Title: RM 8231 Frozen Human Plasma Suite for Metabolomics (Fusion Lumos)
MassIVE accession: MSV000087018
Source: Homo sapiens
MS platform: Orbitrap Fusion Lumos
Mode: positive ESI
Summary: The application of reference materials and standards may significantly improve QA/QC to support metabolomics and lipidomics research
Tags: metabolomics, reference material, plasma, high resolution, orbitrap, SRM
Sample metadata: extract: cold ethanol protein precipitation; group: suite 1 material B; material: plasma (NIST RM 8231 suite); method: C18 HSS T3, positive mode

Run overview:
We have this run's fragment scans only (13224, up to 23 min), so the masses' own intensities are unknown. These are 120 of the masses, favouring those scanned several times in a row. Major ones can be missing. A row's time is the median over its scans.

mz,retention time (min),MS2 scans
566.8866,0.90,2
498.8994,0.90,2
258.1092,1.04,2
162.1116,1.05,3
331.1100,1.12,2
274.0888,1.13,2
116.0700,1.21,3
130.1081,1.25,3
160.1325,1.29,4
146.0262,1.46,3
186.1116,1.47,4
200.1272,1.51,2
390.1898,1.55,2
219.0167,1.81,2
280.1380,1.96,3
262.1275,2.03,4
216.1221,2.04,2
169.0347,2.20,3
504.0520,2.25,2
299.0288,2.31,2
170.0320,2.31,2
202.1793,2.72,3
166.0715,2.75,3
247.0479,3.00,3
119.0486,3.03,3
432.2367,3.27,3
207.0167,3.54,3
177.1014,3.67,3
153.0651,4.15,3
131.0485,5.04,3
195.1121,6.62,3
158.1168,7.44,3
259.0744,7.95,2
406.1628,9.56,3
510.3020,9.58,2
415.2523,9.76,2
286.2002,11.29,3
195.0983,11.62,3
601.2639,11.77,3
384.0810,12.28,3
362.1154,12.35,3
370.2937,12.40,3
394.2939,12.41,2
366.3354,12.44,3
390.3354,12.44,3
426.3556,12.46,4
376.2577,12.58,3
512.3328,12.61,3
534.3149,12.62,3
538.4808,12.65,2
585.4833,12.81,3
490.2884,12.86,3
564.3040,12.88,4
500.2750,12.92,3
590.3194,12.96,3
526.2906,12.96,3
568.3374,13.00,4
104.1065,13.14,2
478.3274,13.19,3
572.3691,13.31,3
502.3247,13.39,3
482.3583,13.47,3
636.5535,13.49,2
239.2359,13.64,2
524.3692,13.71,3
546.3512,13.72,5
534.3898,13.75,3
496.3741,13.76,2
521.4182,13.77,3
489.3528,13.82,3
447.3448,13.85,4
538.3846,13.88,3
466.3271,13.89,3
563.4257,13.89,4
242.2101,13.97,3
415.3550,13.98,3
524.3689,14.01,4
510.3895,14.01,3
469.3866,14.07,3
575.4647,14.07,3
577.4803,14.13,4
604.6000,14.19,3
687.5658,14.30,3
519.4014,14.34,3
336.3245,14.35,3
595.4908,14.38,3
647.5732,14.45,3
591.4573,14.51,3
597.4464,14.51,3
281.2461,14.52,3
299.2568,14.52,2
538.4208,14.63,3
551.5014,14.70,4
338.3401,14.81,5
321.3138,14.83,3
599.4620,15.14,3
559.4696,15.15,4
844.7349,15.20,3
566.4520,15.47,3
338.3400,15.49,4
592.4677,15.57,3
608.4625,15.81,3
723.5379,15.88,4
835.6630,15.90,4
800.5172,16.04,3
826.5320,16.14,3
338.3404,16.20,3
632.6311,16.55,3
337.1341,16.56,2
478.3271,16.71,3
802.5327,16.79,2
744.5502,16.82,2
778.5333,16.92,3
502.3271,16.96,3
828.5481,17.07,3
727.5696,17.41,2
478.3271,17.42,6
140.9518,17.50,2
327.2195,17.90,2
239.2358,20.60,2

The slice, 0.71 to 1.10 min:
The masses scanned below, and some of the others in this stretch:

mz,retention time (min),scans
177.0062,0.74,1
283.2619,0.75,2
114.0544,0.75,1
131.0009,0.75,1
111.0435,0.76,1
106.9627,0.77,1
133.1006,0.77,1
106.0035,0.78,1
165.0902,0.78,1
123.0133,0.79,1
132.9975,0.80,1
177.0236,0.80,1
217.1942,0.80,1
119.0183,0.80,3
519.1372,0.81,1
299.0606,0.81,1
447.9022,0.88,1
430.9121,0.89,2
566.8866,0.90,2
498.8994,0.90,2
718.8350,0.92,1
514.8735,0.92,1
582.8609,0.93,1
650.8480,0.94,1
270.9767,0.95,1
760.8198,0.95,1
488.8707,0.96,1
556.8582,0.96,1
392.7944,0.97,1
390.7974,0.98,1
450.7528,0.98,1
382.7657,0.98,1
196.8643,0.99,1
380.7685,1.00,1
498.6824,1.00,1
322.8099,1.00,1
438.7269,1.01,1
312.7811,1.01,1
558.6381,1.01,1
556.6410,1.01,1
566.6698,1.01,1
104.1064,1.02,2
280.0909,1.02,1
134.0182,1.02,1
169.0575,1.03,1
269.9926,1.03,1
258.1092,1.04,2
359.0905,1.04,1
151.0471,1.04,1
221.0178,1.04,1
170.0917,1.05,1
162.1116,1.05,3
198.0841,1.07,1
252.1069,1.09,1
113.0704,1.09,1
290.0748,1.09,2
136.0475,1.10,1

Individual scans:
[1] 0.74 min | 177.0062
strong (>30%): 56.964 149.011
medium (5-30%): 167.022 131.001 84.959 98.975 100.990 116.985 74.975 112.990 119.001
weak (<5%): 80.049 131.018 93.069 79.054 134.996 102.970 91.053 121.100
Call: Reads as calcium adduct ion (CaC4H9O5+).

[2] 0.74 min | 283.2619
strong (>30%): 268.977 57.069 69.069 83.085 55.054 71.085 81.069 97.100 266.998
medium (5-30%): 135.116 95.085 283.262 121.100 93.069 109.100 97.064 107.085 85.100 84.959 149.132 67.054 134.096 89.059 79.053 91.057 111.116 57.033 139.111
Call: Composition C18H35O2+; not identified further.
Assigned peaks:
  283.262: C18H35O2+ precursor
  149.132: C11H17+
  139.111: C9H15O+
  135.116: C10H15+
  121.100: C9H13+
  111.116: C8H15+
  109.100: C8H13+
  107.085: C8H11+
  97.100: C7H13+
  97.064: C6H9O+
  95.085: C7H11+
  93.069: C7H9+
  85.100: C6H13+
  83.085: C6H11+
  81.069: C6H9+
  79.053: C6H7+
  71.085: C5H11+
  69.069: C5H9+
  67.054: C5H7+
  57.069: C4H9+
  57.033: C3H5O+
  55.054: C4H7+

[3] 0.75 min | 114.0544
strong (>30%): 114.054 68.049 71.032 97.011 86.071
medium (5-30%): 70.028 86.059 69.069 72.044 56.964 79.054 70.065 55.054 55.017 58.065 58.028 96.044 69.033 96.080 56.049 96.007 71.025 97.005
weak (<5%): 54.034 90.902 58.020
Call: Ion C5H8NO2+, likely [M+H]+ of C5H7NO2; structure open.
Assigned peaks:
  114.054: C5H8NO2+ precursor
  96.044: C5H6NO+ (H2O lost)
  86.059: C4H8NO+ (CO lost)
  72.044: C3H6NO+ (C2H2O lost)
  70.065: C4H8N+ (CO2 lost)
  70.028: C3H4NO+ (C2H4O lost)
  69.033: C4H5O+ (CH3NO lost)
  68.049: C4H6N+ (CH2O2 lost)
  58.065: C3H8N+ (C2O2 lost)
  58.028: C2H4NO+ (C3H4O lost)
  56.049: C3H6N+ (C2H2O2 lost)
  55.054: C4H7+ (CHNO2 lost)
  55.017: C3H3O+ (C2H5NO lost)
  54.034: C3H4N+ (C2H4O2 lost)

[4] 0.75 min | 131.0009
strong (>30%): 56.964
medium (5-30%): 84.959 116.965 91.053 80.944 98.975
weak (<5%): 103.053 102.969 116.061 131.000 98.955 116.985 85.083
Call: Reads as calcium adduct ion (CaC3H7O3+).

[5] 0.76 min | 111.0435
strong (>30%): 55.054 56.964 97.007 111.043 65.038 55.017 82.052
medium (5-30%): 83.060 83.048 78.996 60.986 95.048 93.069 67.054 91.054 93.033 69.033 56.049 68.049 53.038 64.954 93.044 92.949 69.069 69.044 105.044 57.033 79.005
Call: Ion C6H7O2+, likely [M+H]+ of C6H6O2; structure open.

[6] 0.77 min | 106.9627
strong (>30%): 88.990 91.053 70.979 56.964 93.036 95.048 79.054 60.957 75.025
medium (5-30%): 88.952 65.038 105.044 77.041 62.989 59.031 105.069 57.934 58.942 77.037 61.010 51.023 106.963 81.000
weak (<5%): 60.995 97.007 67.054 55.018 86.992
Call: Neutral losses: H2O to 88.952, CH2O2 to 60.957.

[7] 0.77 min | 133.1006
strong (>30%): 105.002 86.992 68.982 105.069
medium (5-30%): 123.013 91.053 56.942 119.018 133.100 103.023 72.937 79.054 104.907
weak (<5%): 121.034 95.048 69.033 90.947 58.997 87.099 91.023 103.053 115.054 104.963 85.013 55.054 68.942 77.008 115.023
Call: Composition C10H13+; not identified further. A better scan would help confirm this. Some main peaks are unassigned, so the spectrum may be mixed.

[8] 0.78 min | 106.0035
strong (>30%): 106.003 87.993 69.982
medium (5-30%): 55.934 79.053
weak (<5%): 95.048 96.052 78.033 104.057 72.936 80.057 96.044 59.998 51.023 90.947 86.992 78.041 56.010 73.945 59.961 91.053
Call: Neutral losses: H2O to 87.993, 2 H2O to 69.982.

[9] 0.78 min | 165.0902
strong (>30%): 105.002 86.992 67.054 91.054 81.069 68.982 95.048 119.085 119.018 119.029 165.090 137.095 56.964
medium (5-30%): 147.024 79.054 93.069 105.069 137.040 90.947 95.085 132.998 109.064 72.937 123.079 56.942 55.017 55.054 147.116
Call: Composition C10H13O2+; not identified further.

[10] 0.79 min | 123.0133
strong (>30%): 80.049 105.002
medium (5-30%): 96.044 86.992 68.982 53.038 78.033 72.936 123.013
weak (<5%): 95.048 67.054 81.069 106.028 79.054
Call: Neutral losses: H2O to 105.002, 2 H2O to 86.992, 3 H2O to 68.982. Low-mass fragments fit 78.033 C5H4N+.

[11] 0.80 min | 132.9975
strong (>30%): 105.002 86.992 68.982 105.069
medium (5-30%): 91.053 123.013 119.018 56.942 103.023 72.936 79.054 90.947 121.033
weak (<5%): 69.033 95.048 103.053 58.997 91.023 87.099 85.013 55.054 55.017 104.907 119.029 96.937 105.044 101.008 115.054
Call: Reads as magnesium adduct ion (MgC2H5O5+).

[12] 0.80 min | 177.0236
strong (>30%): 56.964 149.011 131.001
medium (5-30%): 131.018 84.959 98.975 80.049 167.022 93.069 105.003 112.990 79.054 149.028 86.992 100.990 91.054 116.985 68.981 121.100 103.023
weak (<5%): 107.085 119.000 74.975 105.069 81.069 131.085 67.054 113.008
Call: Neutral losses: CH2O2 to 131.018.

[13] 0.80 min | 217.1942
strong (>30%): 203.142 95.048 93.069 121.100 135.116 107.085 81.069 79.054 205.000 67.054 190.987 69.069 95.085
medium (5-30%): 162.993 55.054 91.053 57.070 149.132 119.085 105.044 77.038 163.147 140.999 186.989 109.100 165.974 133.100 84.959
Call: Ion formula probably C16H25+. This spectrum alone may not be enough to confirm it.
Assigned peaks:
  163.147: C12H19+ (C4H6 lost)
  149.132: C11H17+ (C5H8 lost)
  135.116: C10H15+ (C6H10 lost)
  133.100: C10H13+ (C6H12 lost)
  121.100: C9H13+ (C7H12 lost)
  119.085: C9H11+ (C7H14 lost)
  109.100: C8H13+
  107.085: C8H11+
  95.085: C7H11+
  93.069: C7H9+
  91.053: C7H7+
  81.069: C6H9+
  79.054: C6H7+
  77.038: C6H5+
  69.069: C5H9+
  67.054: C5H7+
  57.070: C4H9+
  55.054: C4H7+

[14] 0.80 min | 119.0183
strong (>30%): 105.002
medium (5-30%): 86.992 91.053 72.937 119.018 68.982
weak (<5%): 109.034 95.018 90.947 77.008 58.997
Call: Reads as magnesium adduct ion (MgC2H7O4+).

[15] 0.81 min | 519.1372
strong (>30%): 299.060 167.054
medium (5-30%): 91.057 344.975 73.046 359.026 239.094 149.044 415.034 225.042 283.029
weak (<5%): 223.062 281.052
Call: Reads as siloxane background ion.

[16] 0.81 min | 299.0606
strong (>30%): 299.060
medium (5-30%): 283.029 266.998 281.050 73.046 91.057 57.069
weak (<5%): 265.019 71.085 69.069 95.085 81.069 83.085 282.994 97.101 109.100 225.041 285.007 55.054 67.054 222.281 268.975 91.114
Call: Low-mass fragments fit 95.085 C7H11+, 83.085 C6H11+, 81.069 C6H9+, 71.085 C5H11+, 69.069 C5H9+, 57.069 C4H9+.

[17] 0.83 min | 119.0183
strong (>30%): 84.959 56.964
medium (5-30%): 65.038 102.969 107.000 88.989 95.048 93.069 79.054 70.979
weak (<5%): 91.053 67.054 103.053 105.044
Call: No confident match or formula.

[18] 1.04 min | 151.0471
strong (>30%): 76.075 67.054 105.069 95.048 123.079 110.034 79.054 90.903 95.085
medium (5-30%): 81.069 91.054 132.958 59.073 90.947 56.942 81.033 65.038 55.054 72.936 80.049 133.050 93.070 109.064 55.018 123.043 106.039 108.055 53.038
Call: Composition C5H8N2NaO2+; not identified further. Another ion of the same compound would help confirm this.

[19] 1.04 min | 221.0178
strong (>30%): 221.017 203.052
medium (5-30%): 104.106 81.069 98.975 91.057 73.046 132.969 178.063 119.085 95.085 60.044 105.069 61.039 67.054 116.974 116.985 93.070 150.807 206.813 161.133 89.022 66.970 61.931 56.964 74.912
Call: Composition C5H11NaO6P+; not identified further. May be an in-source fragment.

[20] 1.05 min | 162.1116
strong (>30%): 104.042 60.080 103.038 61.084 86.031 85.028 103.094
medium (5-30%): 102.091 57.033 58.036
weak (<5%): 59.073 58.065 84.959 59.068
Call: Composition C7H16NO3+; not identified further. Some main peaks are unassigned, so the spectrum may be mixed.

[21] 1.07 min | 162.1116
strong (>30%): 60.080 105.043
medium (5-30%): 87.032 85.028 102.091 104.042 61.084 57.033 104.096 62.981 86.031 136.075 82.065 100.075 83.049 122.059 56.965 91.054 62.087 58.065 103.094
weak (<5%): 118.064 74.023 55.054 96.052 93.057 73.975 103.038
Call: Composition C7H16NO3+; not identified further.

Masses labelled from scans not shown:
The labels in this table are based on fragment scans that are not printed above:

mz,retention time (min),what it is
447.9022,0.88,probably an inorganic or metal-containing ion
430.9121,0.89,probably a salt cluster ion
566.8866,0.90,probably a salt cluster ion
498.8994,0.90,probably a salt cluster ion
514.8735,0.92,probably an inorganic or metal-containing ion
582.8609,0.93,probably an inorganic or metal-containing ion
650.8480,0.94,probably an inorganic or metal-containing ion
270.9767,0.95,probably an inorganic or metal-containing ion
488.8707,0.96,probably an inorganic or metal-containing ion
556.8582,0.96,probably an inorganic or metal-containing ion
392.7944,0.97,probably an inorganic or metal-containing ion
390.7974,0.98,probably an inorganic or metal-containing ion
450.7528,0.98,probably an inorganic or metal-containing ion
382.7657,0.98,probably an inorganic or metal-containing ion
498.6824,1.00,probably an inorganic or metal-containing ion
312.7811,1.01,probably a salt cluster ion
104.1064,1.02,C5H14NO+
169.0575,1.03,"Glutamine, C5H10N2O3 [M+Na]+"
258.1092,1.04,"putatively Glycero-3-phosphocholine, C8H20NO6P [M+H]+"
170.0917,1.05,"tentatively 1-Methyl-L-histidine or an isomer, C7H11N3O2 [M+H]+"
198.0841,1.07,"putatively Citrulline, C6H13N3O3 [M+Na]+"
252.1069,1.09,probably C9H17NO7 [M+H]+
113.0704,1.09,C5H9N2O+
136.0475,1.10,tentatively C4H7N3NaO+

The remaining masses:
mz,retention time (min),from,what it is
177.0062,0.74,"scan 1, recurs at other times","probably a calcium adduct ion (perhaps background, or a peak's tail)"
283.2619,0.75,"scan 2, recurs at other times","C18H35O2+ (perhaps background, or a peak's tail)"
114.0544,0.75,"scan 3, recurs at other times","probably C5H7NO2 [M+H]+ (perhaps background, or a peak's tail)"
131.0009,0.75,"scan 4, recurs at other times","probably a calcium adduct ion (perhaps background, or a peak's tail)"
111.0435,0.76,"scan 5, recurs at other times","probably C6H6O2 [M+H]+ (perhaps background, or a peak's tail)"
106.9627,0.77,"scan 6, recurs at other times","unknown (perhaps background, or a peak's tail)"
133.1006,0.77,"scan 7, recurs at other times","probably C10H13+ (the spectrum may be mixed) (perhaps background, or a peak's tail)"
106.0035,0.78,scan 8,unknown
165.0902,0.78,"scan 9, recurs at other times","probably C10H13O2+ (perhaps background, or a peak's tail)"
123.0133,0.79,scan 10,unknown
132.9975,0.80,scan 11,probably a magnesium adduct ion
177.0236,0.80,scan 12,unknown
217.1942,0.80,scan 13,tentatively C16H25+
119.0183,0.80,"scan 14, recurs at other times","probably a magnesium adduct ion (perhaps background, or a peak's tail)"
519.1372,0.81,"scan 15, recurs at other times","probably a siloxane background ion (perhaps background, or a peak's tail)"
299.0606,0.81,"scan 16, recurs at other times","unknown (perhaps background, or a peak's tail)"
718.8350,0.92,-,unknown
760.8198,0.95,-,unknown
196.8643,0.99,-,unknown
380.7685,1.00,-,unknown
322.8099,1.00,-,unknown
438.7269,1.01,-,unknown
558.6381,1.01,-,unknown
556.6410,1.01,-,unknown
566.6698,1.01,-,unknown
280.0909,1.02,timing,probably [M+Na]+ of the molecule that gives 258.1092 (putatively Glycero-3-phosphocholine)
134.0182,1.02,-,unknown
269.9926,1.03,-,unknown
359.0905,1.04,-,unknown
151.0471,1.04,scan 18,probably C5H8N2NaO2+
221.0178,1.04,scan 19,probably C5H11NaO6P+
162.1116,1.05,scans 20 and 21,probably C7H16NO3+ (the spectrum may be mixed)
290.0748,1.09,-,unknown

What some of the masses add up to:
- At 1.04 min, 2 masses probably come from one molecule, putatively Glycero-3-phosphocholine (C8H20NO6P): 258.1092 [M+H]+ and 280.0909 [M+Na]+.